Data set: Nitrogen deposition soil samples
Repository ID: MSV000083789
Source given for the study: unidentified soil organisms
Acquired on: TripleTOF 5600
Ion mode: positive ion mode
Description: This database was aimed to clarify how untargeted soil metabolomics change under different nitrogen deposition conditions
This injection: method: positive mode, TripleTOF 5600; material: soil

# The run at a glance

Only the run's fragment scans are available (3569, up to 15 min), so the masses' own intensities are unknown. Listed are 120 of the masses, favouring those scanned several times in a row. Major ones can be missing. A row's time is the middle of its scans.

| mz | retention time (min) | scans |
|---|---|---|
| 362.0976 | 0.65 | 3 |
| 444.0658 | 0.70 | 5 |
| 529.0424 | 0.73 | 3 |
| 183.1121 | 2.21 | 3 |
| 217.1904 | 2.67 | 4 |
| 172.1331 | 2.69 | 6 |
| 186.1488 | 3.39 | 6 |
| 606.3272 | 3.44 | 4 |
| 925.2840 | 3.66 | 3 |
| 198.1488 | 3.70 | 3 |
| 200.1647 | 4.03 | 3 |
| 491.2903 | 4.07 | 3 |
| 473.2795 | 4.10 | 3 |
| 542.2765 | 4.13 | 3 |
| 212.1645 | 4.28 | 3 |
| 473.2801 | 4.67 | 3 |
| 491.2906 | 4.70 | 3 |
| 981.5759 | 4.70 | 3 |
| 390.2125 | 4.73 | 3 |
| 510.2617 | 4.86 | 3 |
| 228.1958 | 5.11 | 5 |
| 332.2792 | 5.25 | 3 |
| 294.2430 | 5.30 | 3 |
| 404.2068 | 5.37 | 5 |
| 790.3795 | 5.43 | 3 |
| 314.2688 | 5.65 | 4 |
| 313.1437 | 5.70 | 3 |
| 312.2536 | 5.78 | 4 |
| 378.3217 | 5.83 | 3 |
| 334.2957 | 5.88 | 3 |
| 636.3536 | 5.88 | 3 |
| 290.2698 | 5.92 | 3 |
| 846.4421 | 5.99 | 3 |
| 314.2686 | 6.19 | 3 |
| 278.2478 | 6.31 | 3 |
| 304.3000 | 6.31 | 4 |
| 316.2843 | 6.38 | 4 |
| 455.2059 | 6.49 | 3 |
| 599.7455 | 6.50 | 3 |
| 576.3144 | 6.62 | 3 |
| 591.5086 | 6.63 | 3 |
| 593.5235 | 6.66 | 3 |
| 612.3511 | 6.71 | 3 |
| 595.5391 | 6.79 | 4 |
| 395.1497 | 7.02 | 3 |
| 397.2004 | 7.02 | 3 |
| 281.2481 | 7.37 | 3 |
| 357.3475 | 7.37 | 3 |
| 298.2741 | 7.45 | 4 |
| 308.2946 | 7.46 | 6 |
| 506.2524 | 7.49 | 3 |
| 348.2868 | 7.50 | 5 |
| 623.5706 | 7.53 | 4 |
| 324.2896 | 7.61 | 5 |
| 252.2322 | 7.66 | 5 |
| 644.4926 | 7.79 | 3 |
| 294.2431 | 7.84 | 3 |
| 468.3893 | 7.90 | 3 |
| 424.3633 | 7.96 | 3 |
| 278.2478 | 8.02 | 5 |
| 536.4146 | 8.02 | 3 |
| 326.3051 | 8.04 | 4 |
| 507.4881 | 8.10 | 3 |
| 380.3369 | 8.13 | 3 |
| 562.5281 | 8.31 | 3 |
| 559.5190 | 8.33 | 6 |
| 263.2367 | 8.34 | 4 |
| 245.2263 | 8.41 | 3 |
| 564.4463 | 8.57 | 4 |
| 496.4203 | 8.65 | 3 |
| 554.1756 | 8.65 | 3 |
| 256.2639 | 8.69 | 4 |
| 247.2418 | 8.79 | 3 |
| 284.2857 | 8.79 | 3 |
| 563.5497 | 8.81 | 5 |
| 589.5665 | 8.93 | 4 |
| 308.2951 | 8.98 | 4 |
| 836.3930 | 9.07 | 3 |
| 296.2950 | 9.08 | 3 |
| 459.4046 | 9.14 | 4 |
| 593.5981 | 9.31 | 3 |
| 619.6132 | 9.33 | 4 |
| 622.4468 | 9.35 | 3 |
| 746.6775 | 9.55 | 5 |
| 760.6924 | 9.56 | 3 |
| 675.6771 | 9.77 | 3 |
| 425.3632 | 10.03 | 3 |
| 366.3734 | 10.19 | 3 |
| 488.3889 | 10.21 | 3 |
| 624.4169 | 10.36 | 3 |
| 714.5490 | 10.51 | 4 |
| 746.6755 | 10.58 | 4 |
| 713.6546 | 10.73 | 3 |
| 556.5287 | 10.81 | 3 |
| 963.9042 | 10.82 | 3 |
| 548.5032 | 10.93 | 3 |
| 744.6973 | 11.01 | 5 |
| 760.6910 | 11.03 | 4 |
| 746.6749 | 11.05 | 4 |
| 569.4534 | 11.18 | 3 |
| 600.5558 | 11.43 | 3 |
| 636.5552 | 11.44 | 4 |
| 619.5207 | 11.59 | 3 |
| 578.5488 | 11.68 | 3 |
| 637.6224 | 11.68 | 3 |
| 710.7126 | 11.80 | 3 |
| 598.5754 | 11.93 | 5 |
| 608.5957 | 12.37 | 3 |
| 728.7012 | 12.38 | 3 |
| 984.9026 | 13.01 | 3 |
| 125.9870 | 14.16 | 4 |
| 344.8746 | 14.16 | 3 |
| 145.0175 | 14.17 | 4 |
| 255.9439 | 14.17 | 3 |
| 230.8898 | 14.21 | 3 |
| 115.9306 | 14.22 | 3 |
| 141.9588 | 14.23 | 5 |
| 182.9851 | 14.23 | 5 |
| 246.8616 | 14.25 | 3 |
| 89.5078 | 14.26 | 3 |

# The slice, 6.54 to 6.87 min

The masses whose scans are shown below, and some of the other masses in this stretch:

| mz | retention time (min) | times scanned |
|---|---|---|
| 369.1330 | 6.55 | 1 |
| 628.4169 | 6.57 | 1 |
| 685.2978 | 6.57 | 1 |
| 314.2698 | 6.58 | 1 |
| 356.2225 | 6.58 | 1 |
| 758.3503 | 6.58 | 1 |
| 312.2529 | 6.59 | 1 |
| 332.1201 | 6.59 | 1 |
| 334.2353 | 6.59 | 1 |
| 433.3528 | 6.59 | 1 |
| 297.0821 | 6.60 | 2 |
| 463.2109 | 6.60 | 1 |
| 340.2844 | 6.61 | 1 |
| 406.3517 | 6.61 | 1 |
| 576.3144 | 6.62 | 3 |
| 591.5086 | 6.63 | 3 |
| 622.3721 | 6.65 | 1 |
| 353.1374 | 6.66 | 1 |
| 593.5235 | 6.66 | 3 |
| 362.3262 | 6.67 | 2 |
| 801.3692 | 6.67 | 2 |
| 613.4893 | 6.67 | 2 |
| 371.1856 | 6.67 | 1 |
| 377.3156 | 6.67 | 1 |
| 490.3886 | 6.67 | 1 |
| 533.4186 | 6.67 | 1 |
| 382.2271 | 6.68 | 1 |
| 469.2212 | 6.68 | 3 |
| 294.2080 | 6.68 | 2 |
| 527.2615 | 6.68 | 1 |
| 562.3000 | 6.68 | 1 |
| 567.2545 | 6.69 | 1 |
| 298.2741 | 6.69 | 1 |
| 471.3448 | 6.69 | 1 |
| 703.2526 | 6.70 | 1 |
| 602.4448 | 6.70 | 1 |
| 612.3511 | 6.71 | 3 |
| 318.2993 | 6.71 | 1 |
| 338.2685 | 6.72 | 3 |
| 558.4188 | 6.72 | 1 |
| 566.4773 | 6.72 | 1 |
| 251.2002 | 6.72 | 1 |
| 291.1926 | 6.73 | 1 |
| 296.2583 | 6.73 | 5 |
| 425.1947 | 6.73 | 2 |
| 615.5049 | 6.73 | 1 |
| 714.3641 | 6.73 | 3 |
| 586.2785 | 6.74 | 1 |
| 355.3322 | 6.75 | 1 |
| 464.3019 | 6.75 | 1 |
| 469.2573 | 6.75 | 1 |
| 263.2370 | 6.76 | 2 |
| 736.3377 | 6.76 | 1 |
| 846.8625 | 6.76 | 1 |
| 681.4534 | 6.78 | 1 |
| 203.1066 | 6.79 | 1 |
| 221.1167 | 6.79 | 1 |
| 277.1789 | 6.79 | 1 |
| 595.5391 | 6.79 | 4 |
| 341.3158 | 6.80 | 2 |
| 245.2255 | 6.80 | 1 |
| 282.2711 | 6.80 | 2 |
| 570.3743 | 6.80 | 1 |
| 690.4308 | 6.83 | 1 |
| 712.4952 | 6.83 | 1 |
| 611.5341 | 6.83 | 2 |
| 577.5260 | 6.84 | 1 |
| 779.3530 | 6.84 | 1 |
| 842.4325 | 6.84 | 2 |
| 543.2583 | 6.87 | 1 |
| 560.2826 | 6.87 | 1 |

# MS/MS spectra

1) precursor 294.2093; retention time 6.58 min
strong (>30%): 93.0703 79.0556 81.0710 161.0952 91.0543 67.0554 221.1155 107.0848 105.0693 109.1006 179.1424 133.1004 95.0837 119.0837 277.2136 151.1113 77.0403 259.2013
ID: Tentative composition C17H28NO3+. This scan alone may not settle the call.
Fragment ions:
  67.0554 C5H7+
  79.0556 C6H7+
  81.0710 C6H9+
  91.0543 C7H7+
  93.0703 C7H9+
  95.0837 C7H11+
  105.0693 C8H9+
  107.0848 C8H11+
  109.1006 C8H13+
  119.0837 C9H11+
  133.1004 C10H13+
  151.1113 C10H15O+
  161.0952 C11H13O+
  179.1424 C12H19O+
  221.1155 C13H17O3+ loss of C4H11N

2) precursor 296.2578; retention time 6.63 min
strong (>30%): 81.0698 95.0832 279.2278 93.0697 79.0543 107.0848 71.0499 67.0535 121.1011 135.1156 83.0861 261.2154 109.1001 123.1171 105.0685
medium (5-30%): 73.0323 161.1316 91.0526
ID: Composition C18H34NO2+; not identified further.
Fragment ions:
  67.0535 C5H7+
  71.0499 C4H7O+
  79.0543 C6H7+
  81.0698 C6H9+
  83.0861 C6H11+
  91.0526 C7H7+
  93.0697 C7H9+
  105.0685 C8H9+
  107.0848 C8H11+
  109.1001 C8H13+
  121.1011 C9H13+
  123.1171 C9H15+
  135.1156 C10H15+
  161.1316 C12H17+

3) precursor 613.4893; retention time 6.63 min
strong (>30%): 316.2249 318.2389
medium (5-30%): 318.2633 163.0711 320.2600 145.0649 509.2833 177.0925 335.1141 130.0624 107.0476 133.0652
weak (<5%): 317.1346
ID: Tentative composition C36H66N2NaO4+. This scan alone may not settle the call.
Fragment ions:
  130.0624 C7H9NNa+
  133.0652 C9H9O+
  145.0649 C10H9O+
  177.0925 C11H13O2+
  318.2633 C17H36NO4+
  320.2600 C20H34NO2+

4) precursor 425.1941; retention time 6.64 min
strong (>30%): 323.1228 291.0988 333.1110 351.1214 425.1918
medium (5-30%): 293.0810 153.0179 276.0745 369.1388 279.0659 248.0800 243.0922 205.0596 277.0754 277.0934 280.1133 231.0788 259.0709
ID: Composition C25H29O6+; not identified further. This scan alone may not settle the call. Some main peaks are unassigned, so the spectrum may be mixed.

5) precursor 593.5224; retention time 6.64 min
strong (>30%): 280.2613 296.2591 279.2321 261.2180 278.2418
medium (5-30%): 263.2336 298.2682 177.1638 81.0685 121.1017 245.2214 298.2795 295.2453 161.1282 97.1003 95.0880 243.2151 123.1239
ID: Small ions: 121.1017 C9H13+, 97.1003 C7H13+.

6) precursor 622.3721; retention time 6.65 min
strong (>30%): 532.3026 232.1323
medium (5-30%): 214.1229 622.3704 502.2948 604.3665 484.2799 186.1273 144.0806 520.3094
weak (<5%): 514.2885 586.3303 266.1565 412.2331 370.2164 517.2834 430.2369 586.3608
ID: Candidate ion formulas, none certain: C37H52NO7+, score 0.14.

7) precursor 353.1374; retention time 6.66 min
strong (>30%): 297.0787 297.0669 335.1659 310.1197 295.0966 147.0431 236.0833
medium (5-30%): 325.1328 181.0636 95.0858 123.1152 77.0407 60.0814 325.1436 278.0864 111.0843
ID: Small ions: 95.0858 C7H11+, 60.0814 C3H10N+.

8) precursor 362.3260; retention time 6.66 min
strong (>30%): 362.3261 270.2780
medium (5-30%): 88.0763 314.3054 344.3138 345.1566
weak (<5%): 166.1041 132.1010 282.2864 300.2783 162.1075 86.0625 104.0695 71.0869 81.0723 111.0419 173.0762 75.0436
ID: Composition C20H44NO4+; not identified further.
Fragment ions:
  71.0869 C5H11+
  88.0763 C4H10NO+
  104.0695 C4H10NO2+
  132.1010 C6H14NO2+
  270.2780 C17H36NO+ loss of C3H8O3
  314.3054 C19H40NO2+ loss of CH4O2
  344.3138 C20H42NO3+ loss of H2O
  362.3261 precursor
Possible structures for C20H43NO4 [M+H]+ (probability):
  0.23 3-[2,3-dihydroxypropyl(tetradecyl)amino]propane-1,2-diol, CCCCCCCCCCCCCCN(CC(O)CO)CC(O)CO
  0.77 not listed

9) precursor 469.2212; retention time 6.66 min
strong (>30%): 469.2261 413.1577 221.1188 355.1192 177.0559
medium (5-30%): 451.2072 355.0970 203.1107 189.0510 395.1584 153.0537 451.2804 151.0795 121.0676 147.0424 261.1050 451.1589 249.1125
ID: Precursor loses H2O to 451.2072, C4H8 to 413.1577.

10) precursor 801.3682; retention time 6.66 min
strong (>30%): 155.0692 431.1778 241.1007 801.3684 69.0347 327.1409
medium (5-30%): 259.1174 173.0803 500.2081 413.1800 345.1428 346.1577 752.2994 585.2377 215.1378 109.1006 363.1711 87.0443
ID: Small ions: 87.0443 C4H7O2+, 69.0347 C4H5O+.

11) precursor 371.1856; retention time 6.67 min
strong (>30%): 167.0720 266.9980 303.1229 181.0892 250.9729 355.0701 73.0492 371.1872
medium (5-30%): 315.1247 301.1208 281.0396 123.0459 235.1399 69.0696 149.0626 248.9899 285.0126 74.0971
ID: Reads as siloxane background ion. This scan alone may not settle the call.

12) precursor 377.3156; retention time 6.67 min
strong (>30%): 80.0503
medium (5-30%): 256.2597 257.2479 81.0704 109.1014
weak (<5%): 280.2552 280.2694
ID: Composition C23H41N2O2+; not identified further.
Fragment ions:
  80.0503 C5H6N+
  81.0704 C6H9+
  109.1014 C8H13+
  257.2479 C16H33O2+

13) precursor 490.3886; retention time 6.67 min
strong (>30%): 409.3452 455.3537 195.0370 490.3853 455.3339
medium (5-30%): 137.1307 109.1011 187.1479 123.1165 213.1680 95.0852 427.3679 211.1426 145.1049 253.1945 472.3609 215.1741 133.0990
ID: Tentative composition C30H52NO4+.
Fragment ions:
  95.0852 C7H11+
  109.1011 C8H13+
  123.1165 C9H15+
  137.1307 C10H17+
  187.1479 C14H19+
  253.1945 C19H25+
  409.3452 C29H45O+
  455.3537 C30H47O3+ loss of H2O + NH3
  490.3853 precursor

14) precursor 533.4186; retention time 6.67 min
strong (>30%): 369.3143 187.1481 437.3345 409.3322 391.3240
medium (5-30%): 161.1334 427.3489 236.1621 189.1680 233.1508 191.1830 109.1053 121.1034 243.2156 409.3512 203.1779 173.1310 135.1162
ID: Tentative composition C33H57O5+.
Fragment ions:
  135.1162 C10H15+
  161.1334 C12H17+
  173.1310 C13H17+
  187.1481 C14H19+
  203.1779 C15H23+
  233.1508 C15H21O2+
  369.3143 C26H41O+
  391.3240 C25H43O3+
  409.3322 C25H45O4+

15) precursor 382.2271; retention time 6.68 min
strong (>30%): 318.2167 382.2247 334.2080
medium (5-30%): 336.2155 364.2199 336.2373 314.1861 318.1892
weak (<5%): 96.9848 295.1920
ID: Not annotated.

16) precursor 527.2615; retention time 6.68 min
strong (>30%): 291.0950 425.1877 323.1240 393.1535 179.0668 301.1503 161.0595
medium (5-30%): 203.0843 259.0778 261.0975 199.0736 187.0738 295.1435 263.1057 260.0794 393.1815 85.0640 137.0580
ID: Composition C30H39O8+; not identified further. This scan alone may not settle the call.
Fragment ions:
  85.0640 C5H9O+
  137.0580 C8H9O2+
  161.0595 C10H9O2+
  187.0738 C12H11O2+
  199.0736 C13H11O2+
  203.0843 C16H11+
  261.0975 C11H17O7+
  263.1057 C18H15O2+
  323.1240 C20H19O4+
  393.1535 C20H25O8+
  393.1815 C28H25O2+

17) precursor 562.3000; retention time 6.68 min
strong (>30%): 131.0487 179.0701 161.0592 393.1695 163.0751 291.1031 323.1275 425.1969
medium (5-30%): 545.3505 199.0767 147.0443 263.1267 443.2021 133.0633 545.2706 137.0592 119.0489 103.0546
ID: Tentatively COc1cc(C(O)C(COC(=O)CC(C)C)Oc2ccc(C=CCOC(=O)CC(C)C)cc2OC)ccc1O or a related isomer (C30H40O9, [M+NH4]+).
Fragment ions:
  103.0546 C8H7+
  119.0489 C8H7O+
  131.0487 C9H7O+
  133.0633 C9H9O+
  137.0592 C8H9O2+
  147.0443 C9H7O2+
  161.0592 C10H9O2+
  163.0751 C10H11O2+
  179.0701 C10H11O3+
  199.0767 C13H11O2+
  263.1267 C15H19O4+
  291.1031 C19H15O3+
  443.2021 C25H31O7+
  545.2706 C30H41O9+ loss of NH3
Possible structures for C30H40O9 [M+NH4]+ (probability):
  0.41 COc1cc(C(O)C(COC(=O)CC(C)C)Oc2ccc(C=CCOC(=O)CC(C)C)cc2OC)ccc1O
  0.59 not listed

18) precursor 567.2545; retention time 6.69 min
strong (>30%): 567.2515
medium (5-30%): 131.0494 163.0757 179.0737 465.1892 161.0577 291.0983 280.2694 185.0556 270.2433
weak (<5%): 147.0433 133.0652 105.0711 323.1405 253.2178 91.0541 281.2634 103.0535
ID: Appears at about the same time as scan 17, and the two masses fit one molecule, C30H40O9, as [M+NH4]+ there and [M+Na]+ here. [M+Na]+ of C30H40O9; best candidate, uncertain: COc1cc(C(O)C(COC(=O)CC(C)C)Oc2ccc(C=CCOC(=O)CC(C)C)cc2OC)ccc1O.
Fragment ions:
  105.0711 C8H9+
  131.0494 C9H7O+
  133.0652 C9H9O+
  147.0433 C9H7O2+
  161.0577 C8H10NaO2+
  163.0757 C10H11O2+
  185.0556 C10H10NaO2+
  253.2178 C16H29O2+
  567.2515 precursor
Possible structures for C30H40O9 [M+Na]+ (probability):
  0.63 COc1cc(C(O)C(COC(=O)CC(C)C)Oc2ccc(C=CCOC(=O)CC(C)C)cc2OC)ccc1O
  0.37 not listed

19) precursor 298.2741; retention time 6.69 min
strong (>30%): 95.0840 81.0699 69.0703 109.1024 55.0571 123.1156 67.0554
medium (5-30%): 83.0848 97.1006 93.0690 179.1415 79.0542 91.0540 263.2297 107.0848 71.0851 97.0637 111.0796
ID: Composition C18H36NO2+; not identified further.
Fragment ions:
  67.0554 C5H7+
  69.0703 C5H9+
  71.0851 C5H11+
  79.0542 C6H7+
  81.0699 C6H9+
  83.0848 C6H11+
  91.0540 C7H7+
  93.0690 C7H9+
  95.0840 C7H11+
  97.0637 C6H9O+
  97.1006 C7H13+
  107.0848 C8H11+
  109.1024 C8H13+
  111.0796 C7H11O+
  123.1156 C9H15+

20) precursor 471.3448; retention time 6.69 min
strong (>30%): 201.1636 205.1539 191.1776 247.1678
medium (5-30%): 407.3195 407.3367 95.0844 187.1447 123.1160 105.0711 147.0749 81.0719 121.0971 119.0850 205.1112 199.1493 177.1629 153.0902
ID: Composition C30H47O4+; not identified further.
Fragment ions:
  95.0844 C7H11+
  105.0711 C8H9+
  119.0850 C9H11+
  123.1160 C9H15+
  153.0902 C9H13O2+
  177.1629 C13H21+
  191.1776 C14H23+
  199.1493 C15H19+
  201.1636 C15H21+
  247.1678 C16H23O2+
Possible structures for C30H48O5 [M+H-H2O]+ (probability):
  0.10 euscaphic acid, CC1CCC2(C(=O)O)CCC3(C)C(=CCC4C5(C)CC(O)C(O)C(C)(C)C5CCC43C)C2C1(C)O
  0.90 not listed

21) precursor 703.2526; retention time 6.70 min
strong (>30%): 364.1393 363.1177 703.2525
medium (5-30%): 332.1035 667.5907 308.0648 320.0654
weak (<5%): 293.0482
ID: Candidate ion formulas, none certain: C42H39O10+, score 0.11.

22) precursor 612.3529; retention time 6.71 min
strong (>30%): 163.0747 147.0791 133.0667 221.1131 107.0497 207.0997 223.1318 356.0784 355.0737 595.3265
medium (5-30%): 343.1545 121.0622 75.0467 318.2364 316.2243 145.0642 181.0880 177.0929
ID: Precursor loses NH3 to 595.3265.

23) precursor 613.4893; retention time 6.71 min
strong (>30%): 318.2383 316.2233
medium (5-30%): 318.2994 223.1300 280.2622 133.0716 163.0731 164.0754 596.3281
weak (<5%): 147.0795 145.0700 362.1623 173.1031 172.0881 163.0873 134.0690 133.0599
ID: Tentative composition C36H66N2NaO4+.
Fragment ions:
  163.0731 C8H12NaO2+
  223.1300 C11H20NaO3+
  318.2383 C18H33NNaO2+
  318.2994 C18H40NO3+

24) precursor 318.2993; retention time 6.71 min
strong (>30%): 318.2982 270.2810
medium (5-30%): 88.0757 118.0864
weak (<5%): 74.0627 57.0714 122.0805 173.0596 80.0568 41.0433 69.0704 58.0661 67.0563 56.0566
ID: Composition C18H40NO3+; not identified further.
Fragment ions:
  57.0714 C4H9+
  88.0757 C4H10NO+
  118.0864 C5H12NO2+
  122.0805 C4H12NO3+
  270.2810 C17H36NO+ loss of CH4O2
  318.2982 precursor
Possible structures for C18H39NO3 [M+H]+ (probability):
  0.27 N,N-bis(2-hydroxyethyl)tetradecan-1-amine oxide, CCCCCCCCCCCCCC[N+]([O-])(CCO)CCO
  0.73 not listed

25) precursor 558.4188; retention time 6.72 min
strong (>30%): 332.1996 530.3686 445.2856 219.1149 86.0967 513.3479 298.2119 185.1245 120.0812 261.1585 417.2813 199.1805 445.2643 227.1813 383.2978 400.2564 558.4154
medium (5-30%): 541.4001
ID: Small ions: 120.0812 C8H10N+, 86.0967 C5H12N+. Commonly read as 120.0812 (phenylalanine immonium), 86.0967 (leucine or isoleucine immonium), though other structures fit.

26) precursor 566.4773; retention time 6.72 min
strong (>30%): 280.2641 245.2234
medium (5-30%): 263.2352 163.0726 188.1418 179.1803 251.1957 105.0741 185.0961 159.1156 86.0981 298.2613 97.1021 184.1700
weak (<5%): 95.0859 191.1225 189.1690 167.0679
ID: Tentative composition C34H64NO5+. This scan alone may not settle the call.
Fragment ions:
  97.1021 C7H13+
  159.1156 C12H15+
  179.1803 C13H23+
  184.1700 C11H22NO+
  185.0961 C13H13O+
  188.1418 C13H18N+
  263.2352 C18H31O+
  280.2641 C18H34NO+

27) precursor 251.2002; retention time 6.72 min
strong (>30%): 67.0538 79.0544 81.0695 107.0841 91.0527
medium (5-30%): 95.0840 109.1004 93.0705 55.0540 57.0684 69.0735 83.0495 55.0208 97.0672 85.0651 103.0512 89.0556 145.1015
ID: Composition C16H27O2+; not identified further. Likely class: Fatty Acyls.
Fragment ions:
  55.0540 C4H7+
  57.0684 C4H9+
  67.0538 C5H7+
  79.0544 C6H7+
  81.0695 C6H9+
  83.0495 C5H7O+
  85.0651 C5H9O+
  91.0527 C7H7+
  93.0705 C7H9+
  95.0840 C7H11+
  107.0841 C8H11+
  109.1004 C8H13+

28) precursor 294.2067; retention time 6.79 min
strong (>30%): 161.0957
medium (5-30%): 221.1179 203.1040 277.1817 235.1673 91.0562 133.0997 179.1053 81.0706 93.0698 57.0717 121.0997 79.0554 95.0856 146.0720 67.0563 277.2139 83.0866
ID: C17H28NO3+; most likely C17H24O3 as [M+NH4]+. No structure assigned.
Fragment ions:
  79.0554 C6H7+
  81.0706 C6H9+
  83.0866 C6H11+
  93.0698 C7H9+
  95.0856 C7H11+
  121.0997 C9H13+
  133.0997 C10H13+
  161.0957 C11H13O+
  179.1053 C11H15O2+
  221.1179 C13H17O3+ loss of C4H11N
  235.1673 C15H23O2+ loss of C2H5NO
  277.1817 C17H25O3+ loss of NH3

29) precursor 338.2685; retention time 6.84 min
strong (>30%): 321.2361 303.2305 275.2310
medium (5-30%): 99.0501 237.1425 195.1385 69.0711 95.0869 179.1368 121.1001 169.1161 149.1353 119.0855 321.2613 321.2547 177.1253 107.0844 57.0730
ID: Composition C20H36NO3+; not identified further. Some main peaks are unassigned, so the spectrum may be mixed.

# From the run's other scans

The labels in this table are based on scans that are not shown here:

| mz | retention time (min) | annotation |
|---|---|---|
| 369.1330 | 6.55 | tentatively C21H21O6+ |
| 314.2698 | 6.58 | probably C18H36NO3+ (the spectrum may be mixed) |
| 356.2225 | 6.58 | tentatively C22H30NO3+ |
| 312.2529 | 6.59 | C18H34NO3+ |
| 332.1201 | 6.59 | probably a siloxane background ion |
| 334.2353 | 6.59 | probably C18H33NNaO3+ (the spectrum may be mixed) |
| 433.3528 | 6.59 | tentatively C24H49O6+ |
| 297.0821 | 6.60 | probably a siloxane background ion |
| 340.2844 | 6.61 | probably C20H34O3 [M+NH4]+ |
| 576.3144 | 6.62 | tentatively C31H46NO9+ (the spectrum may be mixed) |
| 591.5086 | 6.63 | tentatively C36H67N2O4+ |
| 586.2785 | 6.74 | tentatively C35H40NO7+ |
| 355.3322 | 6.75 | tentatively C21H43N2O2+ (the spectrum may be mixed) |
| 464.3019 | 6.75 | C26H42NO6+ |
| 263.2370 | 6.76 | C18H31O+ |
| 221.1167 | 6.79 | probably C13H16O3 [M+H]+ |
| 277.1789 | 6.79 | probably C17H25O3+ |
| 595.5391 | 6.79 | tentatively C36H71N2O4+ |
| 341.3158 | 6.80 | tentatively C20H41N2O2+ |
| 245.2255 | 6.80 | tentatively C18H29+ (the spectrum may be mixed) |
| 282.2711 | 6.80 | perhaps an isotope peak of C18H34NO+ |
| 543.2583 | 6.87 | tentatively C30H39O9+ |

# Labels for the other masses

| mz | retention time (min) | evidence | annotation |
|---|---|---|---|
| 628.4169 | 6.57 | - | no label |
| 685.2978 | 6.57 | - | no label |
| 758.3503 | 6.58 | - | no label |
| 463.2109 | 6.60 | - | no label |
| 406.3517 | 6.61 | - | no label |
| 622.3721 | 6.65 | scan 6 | no label |
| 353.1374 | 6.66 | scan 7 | no label |
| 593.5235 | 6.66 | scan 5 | no label |
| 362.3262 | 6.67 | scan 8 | C20H44NO4+ |
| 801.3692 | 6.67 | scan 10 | no label |
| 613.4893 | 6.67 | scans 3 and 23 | tentatively C36H66N2NaO4+ |
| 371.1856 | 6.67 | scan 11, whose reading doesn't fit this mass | no label |
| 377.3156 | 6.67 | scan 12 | C23H41N2O2+ |
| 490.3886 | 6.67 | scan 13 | tentatively C30H52NO4+ |
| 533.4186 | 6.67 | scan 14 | tentatively C33H57O5+ |
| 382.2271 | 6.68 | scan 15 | no label |
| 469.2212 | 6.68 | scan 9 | no label |
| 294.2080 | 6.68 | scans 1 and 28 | probably C17H24O3 [M+NH4]+ |
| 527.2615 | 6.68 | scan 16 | probably C30H39O8+ |
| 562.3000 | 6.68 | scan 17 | tentatively COc1cc(C(O)C(COC(=O)CC(C)C)Oc2ccc(C=CCOC(=O)CC(C)C)cc2OC)ccc1O or an isomer, C30H40O9 [M+NH4]+ |
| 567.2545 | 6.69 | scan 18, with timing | probably [M+Na]+ of the molecule that gives 562.3000 (C30H40O9) |
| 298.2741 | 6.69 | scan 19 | C18H36NO2+ |
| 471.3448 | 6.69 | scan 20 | C30H47O4+ |
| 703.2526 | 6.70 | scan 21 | no label |
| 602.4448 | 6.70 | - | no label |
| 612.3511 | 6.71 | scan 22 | no label |
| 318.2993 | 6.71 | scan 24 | C18H40NO3+ |
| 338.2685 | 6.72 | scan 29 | probably C20H36NO3+ (the spectrum may be mixed) |
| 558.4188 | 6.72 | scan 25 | no label |
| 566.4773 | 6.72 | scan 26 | tentatively C34H64NO5+ |
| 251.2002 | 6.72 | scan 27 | C16H27O2+ |
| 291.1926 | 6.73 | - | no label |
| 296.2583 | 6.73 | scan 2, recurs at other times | C18H34NO2+ (perhaps background, or a peak's tail) |
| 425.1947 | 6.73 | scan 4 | probably C25H29O6+ (the spectrum may be mixed) |
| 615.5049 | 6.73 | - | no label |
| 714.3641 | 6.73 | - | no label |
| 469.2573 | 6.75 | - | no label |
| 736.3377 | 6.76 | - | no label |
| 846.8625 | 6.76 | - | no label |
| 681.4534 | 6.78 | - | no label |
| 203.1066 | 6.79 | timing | probably [M+H-H2O]+ of the molecule that gives 221.1167 (C13H16O3) |
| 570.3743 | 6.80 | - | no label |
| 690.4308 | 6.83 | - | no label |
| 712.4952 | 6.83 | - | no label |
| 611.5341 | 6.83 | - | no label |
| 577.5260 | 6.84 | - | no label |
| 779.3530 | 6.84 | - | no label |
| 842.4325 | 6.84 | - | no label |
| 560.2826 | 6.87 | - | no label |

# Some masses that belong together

- At 6.68 min, 2 masses probably come from one molecule, tentatively COc1cc(C(O)C(COC(=O)CC(C)C)Oc2ccc(C=CCOC(=O)CC(C)C)cc2OC)ccc1O or an isomer (C30H40O9): 562.3000 [M+NH4]+ and 567.2545 [M+Na]+.
- At 6.79 min, 2 masses probably come from one molecule, C13H16O3: 221.1167 [M+H]+ and 203.1066 [M+H-H2O]+.